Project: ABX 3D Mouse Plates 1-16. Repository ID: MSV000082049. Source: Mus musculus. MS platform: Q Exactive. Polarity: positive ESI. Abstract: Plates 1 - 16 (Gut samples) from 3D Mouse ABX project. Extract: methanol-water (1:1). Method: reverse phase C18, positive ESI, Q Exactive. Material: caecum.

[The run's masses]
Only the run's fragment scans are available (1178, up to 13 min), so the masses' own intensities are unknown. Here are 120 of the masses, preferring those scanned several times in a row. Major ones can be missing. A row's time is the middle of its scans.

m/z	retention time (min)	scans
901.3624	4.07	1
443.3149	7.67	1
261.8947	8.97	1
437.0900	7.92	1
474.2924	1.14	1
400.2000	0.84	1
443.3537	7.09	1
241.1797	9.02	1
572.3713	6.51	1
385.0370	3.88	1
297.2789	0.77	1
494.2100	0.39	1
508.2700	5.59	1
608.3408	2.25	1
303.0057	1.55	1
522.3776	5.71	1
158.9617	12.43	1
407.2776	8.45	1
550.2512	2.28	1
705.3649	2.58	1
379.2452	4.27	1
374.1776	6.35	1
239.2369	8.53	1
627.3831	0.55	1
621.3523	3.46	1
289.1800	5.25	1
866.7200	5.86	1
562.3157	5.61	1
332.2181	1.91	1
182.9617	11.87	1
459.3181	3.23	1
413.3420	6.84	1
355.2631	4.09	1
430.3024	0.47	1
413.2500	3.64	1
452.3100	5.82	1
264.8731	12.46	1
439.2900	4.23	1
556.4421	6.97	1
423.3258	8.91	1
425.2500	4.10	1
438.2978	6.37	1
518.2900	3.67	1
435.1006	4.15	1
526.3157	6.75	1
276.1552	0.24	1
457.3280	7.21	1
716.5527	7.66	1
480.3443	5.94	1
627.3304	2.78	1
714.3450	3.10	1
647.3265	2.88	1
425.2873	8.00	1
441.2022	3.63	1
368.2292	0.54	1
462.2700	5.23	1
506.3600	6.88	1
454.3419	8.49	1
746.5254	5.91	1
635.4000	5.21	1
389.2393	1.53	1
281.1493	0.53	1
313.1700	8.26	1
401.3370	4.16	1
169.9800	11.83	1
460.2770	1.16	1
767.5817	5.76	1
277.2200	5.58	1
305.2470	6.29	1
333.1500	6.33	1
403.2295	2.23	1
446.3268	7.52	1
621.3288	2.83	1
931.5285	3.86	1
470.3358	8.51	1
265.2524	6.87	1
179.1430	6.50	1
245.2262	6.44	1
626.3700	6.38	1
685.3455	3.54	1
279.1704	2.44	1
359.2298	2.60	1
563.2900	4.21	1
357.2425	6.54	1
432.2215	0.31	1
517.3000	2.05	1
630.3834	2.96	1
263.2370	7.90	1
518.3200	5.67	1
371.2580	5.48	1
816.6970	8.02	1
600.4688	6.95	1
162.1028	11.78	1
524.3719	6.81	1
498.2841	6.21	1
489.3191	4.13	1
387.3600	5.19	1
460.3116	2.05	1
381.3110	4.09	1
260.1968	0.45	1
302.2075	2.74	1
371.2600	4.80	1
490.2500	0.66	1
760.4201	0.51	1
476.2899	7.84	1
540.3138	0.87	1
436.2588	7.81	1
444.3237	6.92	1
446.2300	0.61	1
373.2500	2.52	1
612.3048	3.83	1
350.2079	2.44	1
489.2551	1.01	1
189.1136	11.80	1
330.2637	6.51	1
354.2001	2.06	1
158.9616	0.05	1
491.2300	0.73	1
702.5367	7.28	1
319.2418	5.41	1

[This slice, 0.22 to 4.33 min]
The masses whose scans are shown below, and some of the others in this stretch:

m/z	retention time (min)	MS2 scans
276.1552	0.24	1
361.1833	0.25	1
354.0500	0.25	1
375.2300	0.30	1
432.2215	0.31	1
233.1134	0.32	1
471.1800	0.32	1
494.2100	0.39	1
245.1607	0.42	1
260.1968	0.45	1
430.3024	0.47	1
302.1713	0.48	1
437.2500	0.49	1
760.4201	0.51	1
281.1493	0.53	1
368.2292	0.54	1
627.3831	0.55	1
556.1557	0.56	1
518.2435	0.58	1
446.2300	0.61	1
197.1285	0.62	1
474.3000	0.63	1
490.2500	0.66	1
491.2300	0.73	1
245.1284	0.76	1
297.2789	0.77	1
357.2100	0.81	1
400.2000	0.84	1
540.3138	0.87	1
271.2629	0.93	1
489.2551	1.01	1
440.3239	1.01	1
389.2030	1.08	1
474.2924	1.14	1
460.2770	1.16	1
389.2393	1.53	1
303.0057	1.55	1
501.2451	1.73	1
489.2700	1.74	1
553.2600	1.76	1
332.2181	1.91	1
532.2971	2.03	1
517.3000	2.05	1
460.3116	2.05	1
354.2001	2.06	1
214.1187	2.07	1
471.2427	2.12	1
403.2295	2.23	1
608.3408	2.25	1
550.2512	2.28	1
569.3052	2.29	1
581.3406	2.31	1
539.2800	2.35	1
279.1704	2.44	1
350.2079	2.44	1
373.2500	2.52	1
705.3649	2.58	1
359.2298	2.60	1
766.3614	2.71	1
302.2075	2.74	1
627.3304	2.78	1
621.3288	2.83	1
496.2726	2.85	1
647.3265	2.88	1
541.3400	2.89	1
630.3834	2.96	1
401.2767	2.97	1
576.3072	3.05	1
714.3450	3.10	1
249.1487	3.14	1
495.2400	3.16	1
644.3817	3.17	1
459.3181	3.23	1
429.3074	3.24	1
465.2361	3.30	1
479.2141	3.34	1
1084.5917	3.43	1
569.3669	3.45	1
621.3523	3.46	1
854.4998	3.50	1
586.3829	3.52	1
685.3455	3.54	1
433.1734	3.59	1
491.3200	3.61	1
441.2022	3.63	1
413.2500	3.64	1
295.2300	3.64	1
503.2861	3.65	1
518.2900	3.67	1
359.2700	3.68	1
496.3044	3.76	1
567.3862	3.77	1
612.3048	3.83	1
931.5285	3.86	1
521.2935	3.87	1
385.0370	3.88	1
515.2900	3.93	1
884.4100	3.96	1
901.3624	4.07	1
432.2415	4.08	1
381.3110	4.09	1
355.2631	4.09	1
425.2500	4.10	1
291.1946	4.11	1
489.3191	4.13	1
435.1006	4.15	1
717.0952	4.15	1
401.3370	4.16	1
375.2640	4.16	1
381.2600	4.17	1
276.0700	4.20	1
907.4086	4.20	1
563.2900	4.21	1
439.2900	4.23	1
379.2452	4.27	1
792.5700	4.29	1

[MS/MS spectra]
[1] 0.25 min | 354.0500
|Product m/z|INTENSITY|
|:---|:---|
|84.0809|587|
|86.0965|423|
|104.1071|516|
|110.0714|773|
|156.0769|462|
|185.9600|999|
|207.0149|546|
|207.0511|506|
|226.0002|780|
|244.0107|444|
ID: Tentative formulas, best first: C12H12N5O6S+, score 0.25. Low-mass fragments fit 156.0769 C6H10N3O2+, 110.0714 C5H8N3+, 104.1071 C5H14NO+, 86.0965 C5H12N+, 84.0809 C5H10N+.

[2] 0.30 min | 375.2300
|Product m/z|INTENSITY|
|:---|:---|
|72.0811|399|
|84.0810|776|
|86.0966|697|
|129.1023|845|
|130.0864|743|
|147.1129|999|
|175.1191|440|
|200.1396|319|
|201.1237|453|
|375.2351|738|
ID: Low-mass fragments fit 147.1129 C6H15N2O2+, 130.0864 C6H12NO2+, 129.1023 C6H13N2O+, 86.0966 C5H12N+, 84.0810 C5H10N+.

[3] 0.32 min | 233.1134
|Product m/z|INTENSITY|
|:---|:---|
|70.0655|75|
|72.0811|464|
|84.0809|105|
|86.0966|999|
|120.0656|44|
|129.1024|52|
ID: Ion C9H17N2O5+, likely [M+H]+ of C9H16N2O5; structure open. Confidence 0.99. Class: Carboxylic acids and derivatives.

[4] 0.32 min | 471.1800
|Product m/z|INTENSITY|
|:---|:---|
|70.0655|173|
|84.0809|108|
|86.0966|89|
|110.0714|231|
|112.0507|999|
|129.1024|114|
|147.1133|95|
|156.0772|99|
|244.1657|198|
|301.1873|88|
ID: Low-mass fragments fit 129.1024 C6H13N2O+, 112.0507 C4H6N3O+, 110.0714 C5H8N3+, 84.0809 C5H10N+, 70.0655 C4H8N+.

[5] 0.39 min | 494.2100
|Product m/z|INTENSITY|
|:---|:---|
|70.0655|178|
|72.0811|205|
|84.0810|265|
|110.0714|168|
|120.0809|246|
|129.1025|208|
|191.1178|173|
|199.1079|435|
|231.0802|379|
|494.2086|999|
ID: Tentative formulas, best first: C27H32N3O4S+, score 0.27. Low-mass fragments fit 129.1025 C6H13N2O+, 120.0809 C8H10N+, 84.0810 C5H10N+, 72.0811 C4H10N+, 70.0655 C4H8N+.

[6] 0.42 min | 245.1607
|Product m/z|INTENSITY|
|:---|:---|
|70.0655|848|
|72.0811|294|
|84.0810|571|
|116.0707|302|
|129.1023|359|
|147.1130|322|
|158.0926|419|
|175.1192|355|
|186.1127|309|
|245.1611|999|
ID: Peaks explained: 175.1192 C6H15N4O2+, 158.0926 C6H12N3O2+, 147.1130 C6H15N2O2+, 129.1023 C6H13N2O+, 84.0810 C5H10N+, 70.0655 C4H8N+. Ion C10H21N4O3+, likely [M+H]+ of C10H20N4O3; structure open. Confidence 0.87. Class: Carboxylic acids and derivatives.
Ranked candidates for C10H20N4O3 [M+H]+: 0.07 C4:0 N-Acyl Arginine, CCCC(=O)NC(CCCNC(=N)N)C(=O)O (in silico); 0.04 CC(C)C(=O)NC(CCCNC(=N)N)C(=O)O (in silico); 0.89 not listed

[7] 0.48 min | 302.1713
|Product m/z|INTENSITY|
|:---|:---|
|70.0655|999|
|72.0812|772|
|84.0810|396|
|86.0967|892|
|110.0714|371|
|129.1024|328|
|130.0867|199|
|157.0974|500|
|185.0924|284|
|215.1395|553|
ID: Assigned ions: 215.1395 C10H19N2O3+, 157.0974 C7H13N2O2+, 86.0967 C5H12N+, 84.0810 C5H10N+, 72.0812 C4H10N+, 70.0655 C4H8N+. Ion C13H24N3O5+, likely [M+H]+ of C13H23N3O5; structure open. Confidence 0.98.

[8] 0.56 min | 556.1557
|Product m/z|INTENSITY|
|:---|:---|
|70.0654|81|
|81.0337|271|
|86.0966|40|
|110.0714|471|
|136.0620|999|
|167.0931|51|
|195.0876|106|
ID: Fragment formulas: 136.0620 C5H6N5+, 110.0714 C5H8N3+. The ion is C20H27N7O10P+. Confidence 0.97.

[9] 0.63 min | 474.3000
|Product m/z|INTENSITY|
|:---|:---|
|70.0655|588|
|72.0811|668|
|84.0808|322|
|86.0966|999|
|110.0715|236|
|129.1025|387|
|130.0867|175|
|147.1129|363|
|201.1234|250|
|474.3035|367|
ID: Low-mass fragments fit 147.1129 C6H15N2O2+, 129.1025 C6H13N2O+, 86.0966 C5H12N+, 72.0811 C4H10N+, 70.0655 C4H8N+.

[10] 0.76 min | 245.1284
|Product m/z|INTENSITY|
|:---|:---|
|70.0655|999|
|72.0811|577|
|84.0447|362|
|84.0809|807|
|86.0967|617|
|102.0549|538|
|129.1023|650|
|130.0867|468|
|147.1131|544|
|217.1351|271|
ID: Assigned ions: 129.1023 C6H13N2O+, 84.0809 C5H10N+, 70.0655 C4H8N+. The ion is C14H17N2O2+. Confidence 0.90.

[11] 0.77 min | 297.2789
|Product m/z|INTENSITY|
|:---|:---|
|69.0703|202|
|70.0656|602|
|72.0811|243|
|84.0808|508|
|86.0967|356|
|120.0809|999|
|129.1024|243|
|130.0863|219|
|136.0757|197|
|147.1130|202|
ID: Low-mass fragments fit 86.0967 C5H12N+, 84.0808 C5H10N+, 72.0811 C4H10N+, 70.0656 C4H8N+, 69.0703 C5H9+.

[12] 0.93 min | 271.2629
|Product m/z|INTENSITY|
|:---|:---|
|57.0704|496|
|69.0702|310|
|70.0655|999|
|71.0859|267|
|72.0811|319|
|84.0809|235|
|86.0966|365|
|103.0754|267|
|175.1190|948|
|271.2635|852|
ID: Low-mass fragments fit 103.0754 C5H11O2+, 71.0859 C5H11+, 70.0655 C4H8N+, 69.0702 C5H9+, 57.0704 C4H9+.

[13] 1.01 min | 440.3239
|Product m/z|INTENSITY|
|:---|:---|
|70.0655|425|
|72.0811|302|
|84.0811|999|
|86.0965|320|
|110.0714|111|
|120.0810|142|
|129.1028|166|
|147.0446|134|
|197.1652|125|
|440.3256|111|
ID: Tentative formulas, best first: C22H42N5O4+, score 0.08. Low-mass fragments fit 129.1028 C6H13N2O+, 86.0965 C5H12N+, 84.0811 C5H10N+, 72.0811 C4H10N+, 70.0655 C4H8N+.

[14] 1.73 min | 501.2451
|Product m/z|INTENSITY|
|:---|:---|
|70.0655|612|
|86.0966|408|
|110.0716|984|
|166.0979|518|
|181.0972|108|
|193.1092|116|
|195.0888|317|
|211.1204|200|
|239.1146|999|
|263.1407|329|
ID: Fragment formulas: 239.1146 C10H15N4O3+, 166.0979 C8H12N3O+, 110.0716 C5H8N3+, 70.0655 C4H8N+. Ion C24H33N6O6+, likely [M+H]+ of C24H32N6O6; structure open. Confidence 0.97. Class: Polypeptides.
Ranked candidates for C24H32N6O6 [M+H]+: 0.21 CC(O)C(NC(=O)C(N)Cc1cnc[nH]1)C(=O)N1CCCC1C(=O)NC(Cc1ccccc1)C(=O)O (in silico); 0.79 not listed

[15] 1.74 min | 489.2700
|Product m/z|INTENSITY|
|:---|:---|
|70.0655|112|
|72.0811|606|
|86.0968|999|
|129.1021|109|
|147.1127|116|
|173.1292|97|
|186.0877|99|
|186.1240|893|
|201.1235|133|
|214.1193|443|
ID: Low-mass fragments fit 147.1127 C6H15N2O2+, 86.0968 C5H12N+, 72.0811 C4H10N+, 70.0655 C4H8N+.

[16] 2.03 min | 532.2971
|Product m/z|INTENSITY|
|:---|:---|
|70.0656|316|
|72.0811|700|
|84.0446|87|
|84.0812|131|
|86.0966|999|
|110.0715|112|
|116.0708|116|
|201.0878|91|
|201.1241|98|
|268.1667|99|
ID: Assigned ions: 86.0966 C5H12N+, 72.0811 C4H10N+, 70.0656 C4H8N+. Ion C23H42N5O9+, likely [M+H]+ of C23H41N5O9; structure open. Confidence 0.86.

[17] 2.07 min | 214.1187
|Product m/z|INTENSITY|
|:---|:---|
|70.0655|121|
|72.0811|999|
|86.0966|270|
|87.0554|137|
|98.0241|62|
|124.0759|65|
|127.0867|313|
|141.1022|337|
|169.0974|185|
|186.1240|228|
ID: Assigned product ions: 141.1022 C7H13N2O+, 127.0867 C6H11N2O+, 72.0811 C4H10N+. The ion is C9H16N3O3+. Confidence 0.92. Class: Carboxylic acids and derivatives.
Ranked candidates: 0.14 Asn-Val, CC(C)C(NC(=O)C(N)CC(N)=O)C(=O)O as [M+H-H2O]+; 0.07 2-[(2S,5S)-3,6-dioxo-5-propan-2-ylpiperazin-2-yl]acetamide, CC(C)C1NC(=O)C(CC(N)=O)NC1=O as [M+H]+ (in silico); 0.79 not listed

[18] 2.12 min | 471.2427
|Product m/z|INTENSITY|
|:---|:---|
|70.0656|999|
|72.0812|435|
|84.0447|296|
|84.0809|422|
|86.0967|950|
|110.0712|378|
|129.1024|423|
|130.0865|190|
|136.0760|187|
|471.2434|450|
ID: The ion is C19H36N4NaO8+. Another ion of the same compound would help confirm this. Confidence 0.92.

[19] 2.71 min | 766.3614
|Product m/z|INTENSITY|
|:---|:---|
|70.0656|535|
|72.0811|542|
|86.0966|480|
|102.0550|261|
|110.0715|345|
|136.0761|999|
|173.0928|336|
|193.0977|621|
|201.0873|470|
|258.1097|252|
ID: Tentative composition C32H53N7NaO13+. Another ion of the same compound would help confirm this. Confidence 0.59.

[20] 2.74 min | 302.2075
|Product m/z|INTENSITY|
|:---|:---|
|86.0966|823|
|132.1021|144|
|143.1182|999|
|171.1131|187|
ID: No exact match. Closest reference: ValylIsoleucine, CCC(C)C(NC(=O)C(N)C(C)C)C(=O)O ([M+H]+ 231.1703), shifted by +71.0371 (+C3H5NO). (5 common, 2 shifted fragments) Formula C14H27N3O4, [M+H]+. The formula is firmer than the structure.

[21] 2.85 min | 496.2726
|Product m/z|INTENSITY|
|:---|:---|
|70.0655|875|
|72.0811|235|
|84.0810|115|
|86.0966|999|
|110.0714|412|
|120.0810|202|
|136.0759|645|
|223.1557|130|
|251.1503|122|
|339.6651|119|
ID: Tentative composition C21H39N5NaO7+. Another ion of the same compound would help confirm this. Confidence 0.65.

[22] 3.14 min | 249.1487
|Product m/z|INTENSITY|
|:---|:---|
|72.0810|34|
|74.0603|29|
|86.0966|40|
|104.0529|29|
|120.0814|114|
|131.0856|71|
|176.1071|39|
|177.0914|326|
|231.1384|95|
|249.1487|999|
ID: Mass differences fit H2O to 231.1384. Low-mass fragments fit 131.0856 C10H11+, 86.0966 C5H12N+, 74.0603 C3H8NO+, 72.0810 C4H10N+.

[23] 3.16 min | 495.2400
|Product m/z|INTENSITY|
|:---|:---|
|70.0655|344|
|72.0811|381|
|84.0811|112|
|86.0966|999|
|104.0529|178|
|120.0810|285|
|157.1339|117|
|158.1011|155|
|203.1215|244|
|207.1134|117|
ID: Low-mass fragments fit 157.1339 C8H17N2O+, 120.0810 C8H10N+, 86.0966 C5H12N+, 72.0811 C4H10N+, 70.0655 C4H8N+.

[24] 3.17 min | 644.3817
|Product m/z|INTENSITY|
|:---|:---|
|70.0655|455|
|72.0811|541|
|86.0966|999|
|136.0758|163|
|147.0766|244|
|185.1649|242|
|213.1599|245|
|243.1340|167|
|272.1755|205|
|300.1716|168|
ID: Low-mass fragments fit 147.0766 C5H11N2O3+, 136.0758 C8H10NO+, 86.0966 C5H12N+, 72.0811 C4H10N+, 70.0655 C4H8N+.

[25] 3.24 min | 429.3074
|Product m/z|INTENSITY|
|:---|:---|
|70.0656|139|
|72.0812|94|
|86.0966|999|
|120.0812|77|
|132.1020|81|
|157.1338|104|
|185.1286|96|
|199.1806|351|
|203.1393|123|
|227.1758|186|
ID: Peaks explained: 199.1806 C11H23N2O+, 86.0966 C5H12N+. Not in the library, but it fragments like isoleucylisoleucyllysine (CCC(C)C(N)C(=O)NC(C(=O)NC(CCCCN)C(=O)O)C(C)CC) offset by +56.0262 = +C3H4O. 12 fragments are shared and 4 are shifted. Likely C21H40N4O5, observed as [M+H]+. The formula is firmer than the structure.

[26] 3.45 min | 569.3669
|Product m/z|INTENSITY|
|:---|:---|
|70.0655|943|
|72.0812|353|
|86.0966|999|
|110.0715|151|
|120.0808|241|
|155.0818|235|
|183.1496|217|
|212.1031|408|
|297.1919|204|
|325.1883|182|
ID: Ion C27H49N6O7+, likely [M+H]+ of C27H48N6O7; structure open. Confidence 0.91.

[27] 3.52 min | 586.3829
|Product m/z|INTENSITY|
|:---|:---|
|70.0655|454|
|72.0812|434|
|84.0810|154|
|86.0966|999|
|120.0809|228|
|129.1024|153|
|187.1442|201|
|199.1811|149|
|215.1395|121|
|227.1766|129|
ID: Fragment formulas: 187.1442 C9H19N2O2+, 120.0809 C8H10N+, 86.0966 C5H12N+, 84.0810 C5H10N+, 72.0812 C4H10N+, 70.0655 C4H8N+. The ion is C28H52N5O8+. Confidence 0.95.

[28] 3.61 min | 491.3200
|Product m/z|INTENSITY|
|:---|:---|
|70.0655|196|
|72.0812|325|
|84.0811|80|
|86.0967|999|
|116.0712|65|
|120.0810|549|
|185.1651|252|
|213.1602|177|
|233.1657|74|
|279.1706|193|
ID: Assigned product ions: 279.1706 C15H23N2O3+, 185.1651 C10H21N2O+, 120.0810 C8H10N+, 86.0967 C5H12N+, 72.0812 C4H10N+, 70.0655 C4H8N+. Ion C26H43N4O5+, likely [M+H]+ of C26H42N4O5; structure open. Confidence 0.98.

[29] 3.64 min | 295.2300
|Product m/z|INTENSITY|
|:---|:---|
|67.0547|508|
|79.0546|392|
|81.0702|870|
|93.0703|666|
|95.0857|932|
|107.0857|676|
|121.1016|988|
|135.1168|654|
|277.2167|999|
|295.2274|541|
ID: Low-mass fragments fit 95.0857 C7H11+, 93.0703 C7H9+, 81.0702 C6H9+, 79.0546 C6H7+, 67.0547 C5H7+.

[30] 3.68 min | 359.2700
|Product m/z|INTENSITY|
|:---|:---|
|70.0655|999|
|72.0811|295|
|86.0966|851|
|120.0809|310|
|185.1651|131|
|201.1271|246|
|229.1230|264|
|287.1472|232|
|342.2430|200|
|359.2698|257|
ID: Fragments: 86.0966 C5H12N+, 70.0655 C4H8N+. Tentative composition C22H35N2O2+. Confidence 0.76.

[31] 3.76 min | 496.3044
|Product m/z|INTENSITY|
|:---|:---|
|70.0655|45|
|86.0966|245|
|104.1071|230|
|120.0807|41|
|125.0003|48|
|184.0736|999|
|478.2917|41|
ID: Fragments: 184.0736 C5H15NO4P+, 125.0003 C2H6O4P+, 120.0807 C8H10N+, 104.1071 C5H14NO+, 86.0966 C5H12N+, 70.0655 C4H8N+. [M+H]+ of PC 15:0, C23H46NO8P. Confidence 0.94.

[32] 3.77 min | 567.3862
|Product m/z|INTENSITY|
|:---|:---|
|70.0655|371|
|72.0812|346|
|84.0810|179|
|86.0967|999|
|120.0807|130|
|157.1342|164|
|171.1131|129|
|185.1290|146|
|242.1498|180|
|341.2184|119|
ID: The ion is C28H51N6O6+. Another ion of the same compound would help confirm this. Confidence 0.92.

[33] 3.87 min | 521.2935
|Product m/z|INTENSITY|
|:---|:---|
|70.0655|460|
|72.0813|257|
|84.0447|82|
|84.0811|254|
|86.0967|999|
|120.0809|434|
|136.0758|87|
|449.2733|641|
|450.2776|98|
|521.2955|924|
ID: Low-mass fragments fit 120.0809 C8H10N+, 86.0967 C5H12N+, 84.0811 C5H10N+, 72.0813 C4H10N+, 70.0655 C4H8N+.

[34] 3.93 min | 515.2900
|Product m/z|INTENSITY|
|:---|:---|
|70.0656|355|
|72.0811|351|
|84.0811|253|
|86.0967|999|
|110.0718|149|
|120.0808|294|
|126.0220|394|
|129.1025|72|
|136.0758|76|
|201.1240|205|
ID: Tentative formulas, best first: C32H39N2O4+, score 0.68. Top candidate: [M+H]+ of C32H38N2O4. If C32H39N2O4+: assigned ions: 86.0967 C5H12N+, 72.0811 C4H10N+, 70.0656 C4H8N+.

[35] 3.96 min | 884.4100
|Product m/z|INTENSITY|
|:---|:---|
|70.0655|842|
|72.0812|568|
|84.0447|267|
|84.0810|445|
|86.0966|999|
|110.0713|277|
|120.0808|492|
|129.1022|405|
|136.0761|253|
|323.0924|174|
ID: Low-mass fragments fit 120.0808 C8H10N+, 86.0966 C5H12N+, 84.0810 C5H10N+, 72.0812 C4H10N+, 70.0655 C4H8N+.

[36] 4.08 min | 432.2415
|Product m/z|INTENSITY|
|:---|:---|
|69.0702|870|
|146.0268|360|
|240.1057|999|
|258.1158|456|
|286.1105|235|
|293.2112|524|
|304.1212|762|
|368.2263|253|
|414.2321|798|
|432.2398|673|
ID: Tentative composition C21H38NO6S+. Confidence 0.73.

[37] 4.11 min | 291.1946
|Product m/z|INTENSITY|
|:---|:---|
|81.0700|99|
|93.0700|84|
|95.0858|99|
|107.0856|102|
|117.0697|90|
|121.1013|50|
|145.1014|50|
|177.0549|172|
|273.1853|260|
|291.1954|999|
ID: Peaks explained: 273.1853 C18H25O2+, 177.0549 C10H9O3+, 107.0856 C8H11+. The ion is C18H27O3+. Confidence 1.00.

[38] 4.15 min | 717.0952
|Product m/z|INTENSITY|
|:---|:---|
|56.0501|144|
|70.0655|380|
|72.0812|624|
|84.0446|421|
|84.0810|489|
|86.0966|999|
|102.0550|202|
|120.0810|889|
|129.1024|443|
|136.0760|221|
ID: Low-mass fragments fit 129.1024 C6H13N2O+, 120.0810 C8H10N+, 86.0966 C5H12N+, 84.0810 C5H10N+, 72.0812 C4H10N+.

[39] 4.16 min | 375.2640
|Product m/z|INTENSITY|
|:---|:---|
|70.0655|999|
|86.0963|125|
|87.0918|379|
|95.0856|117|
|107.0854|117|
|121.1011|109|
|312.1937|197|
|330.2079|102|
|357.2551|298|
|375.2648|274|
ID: Fragments: 357.2551 C22H33N2O2+, 87.0918 C4H11N2+, 70.0655 C4H8N+. The ion is C22H35N2O3+. Confidence 0.99.

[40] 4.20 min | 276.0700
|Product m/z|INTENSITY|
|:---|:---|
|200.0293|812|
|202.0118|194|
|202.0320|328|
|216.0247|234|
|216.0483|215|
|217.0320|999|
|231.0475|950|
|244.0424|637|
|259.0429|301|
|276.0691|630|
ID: The ion is C14H14NO3S+. Confidence 0.90.

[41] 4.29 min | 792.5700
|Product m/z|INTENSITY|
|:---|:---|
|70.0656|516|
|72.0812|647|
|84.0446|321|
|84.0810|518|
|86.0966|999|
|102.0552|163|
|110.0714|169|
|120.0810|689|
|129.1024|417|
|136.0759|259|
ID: Low-mass fragments fit 120.0810 C8H10N+, 86.0966 C5H12N+, 84.0810 C5H10N+, 72.0812 C4H10N+, 70.0656 C4H8N+.

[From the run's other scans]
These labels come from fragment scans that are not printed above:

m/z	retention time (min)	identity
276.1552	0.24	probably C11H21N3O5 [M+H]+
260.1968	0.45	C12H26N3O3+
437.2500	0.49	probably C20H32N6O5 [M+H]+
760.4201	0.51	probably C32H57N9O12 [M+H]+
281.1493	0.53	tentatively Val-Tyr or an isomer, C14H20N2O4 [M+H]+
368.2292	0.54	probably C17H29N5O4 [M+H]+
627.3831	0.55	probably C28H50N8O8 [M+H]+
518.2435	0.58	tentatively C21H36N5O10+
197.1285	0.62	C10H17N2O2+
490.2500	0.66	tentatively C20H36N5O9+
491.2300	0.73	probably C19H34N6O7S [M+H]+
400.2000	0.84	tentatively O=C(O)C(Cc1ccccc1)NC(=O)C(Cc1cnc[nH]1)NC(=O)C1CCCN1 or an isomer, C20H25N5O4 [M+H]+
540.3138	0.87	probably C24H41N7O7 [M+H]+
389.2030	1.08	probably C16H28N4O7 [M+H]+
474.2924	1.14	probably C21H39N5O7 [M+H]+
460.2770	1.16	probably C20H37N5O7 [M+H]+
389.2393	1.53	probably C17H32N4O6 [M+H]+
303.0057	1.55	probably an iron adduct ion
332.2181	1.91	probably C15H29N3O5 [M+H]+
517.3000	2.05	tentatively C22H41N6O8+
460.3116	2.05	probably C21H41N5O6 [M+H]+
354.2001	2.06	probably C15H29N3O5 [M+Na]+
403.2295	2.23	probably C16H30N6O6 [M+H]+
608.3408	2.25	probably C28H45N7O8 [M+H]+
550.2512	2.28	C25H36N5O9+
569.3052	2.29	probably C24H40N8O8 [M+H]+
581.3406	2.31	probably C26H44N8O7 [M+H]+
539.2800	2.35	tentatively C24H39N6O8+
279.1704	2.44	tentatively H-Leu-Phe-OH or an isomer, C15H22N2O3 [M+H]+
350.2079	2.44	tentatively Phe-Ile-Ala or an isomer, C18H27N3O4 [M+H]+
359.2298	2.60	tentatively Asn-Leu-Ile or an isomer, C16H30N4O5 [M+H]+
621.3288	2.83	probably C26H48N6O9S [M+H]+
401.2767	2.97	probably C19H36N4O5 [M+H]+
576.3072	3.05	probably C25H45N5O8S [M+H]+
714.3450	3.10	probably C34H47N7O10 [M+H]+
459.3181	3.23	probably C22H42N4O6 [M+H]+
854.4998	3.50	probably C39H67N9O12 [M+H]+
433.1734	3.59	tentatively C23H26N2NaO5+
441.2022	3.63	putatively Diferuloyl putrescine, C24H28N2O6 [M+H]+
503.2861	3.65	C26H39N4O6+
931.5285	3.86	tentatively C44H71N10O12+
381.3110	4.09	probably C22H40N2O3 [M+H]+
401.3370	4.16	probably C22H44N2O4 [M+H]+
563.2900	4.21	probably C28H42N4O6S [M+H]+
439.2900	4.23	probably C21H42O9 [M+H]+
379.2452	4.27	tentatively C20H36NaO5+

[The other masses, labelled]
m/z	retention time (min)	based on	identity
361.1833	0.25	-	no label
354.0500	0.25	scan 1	no label
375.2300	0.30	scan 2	no label
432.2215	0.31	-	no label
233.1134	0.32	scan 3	probably C9H16N2O5 [M+H]+
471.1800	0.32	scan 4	no label
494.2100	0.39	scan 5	no label
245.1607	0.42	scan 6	probably C10H20N4O3 [M+H]+
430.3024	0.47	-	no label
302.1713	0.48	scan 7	probably C13H23N3O5 [M+H]+
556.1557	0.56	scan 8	C20H27N7O10P+
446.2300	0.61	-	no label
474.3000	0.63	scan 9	no label
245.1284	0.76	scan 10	C14H17N2O2+
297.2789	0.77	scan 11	no label
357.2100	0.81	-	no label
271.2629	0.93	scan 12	no label
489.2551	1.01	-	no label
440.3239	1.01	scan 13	no label
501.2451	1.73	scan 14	probably C24H32N6O6 [M+H]+
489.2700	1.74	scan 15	no label
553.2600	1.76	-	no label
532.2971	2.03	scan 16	probably C23H41N5O9 [M+H]+
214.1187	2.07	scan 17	C9H16N3O3+
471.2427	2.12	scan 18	probably C19H36N4NaO8+
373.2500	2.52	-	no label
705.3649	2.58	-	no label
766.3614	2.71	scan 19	tentatively C32H53N7NaO13+
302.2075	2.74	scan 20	probably C14H27N3O4 [M+H]+
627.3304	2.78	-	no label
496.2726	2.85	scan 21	tentatively C21H39N5NaO7+
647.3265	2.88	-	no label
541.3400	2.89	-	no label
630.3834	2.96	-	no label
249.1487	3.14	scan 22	no label
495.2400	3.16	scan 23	no label
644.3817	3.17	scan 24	no label
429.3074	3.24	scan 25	probably C21H40N4O5 [M+H]+
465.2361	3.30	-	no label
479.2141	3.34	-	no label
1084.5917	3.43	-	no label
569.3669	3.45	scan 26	probably C27H48N6O7 [M+H]+
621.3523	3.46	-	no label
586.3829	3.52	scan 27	C28H52N5O8+
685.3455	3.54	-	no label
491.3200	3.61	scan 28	probably C26H42N4O5 [M+H]+
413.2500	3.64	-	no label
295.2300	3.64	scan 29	no label
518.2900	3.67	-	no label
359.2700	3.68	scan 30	tentatively C22H35N2O2+
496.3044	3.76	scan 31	PC 15:0, C23H46NO8P [M+H]+
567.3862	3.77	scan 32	probably C28H51N6O6+
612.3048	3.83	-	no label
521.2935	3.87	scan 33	no label
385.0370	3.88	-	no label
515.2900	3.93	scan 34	no label
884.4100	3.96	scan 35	no label
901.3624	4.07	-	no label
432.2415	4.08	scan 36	tentatively C21H38NO6S+
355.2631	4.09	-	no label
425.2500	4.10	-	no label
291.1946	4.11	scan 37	C18H27O3+
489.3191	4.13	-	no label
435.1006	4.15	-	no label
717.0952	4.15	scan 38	no label
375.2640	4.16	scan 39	C22H35N2O3+
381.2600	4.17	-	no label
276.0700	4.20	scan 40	C14H14NO3S+
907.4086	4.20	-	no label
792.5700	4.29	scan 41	no label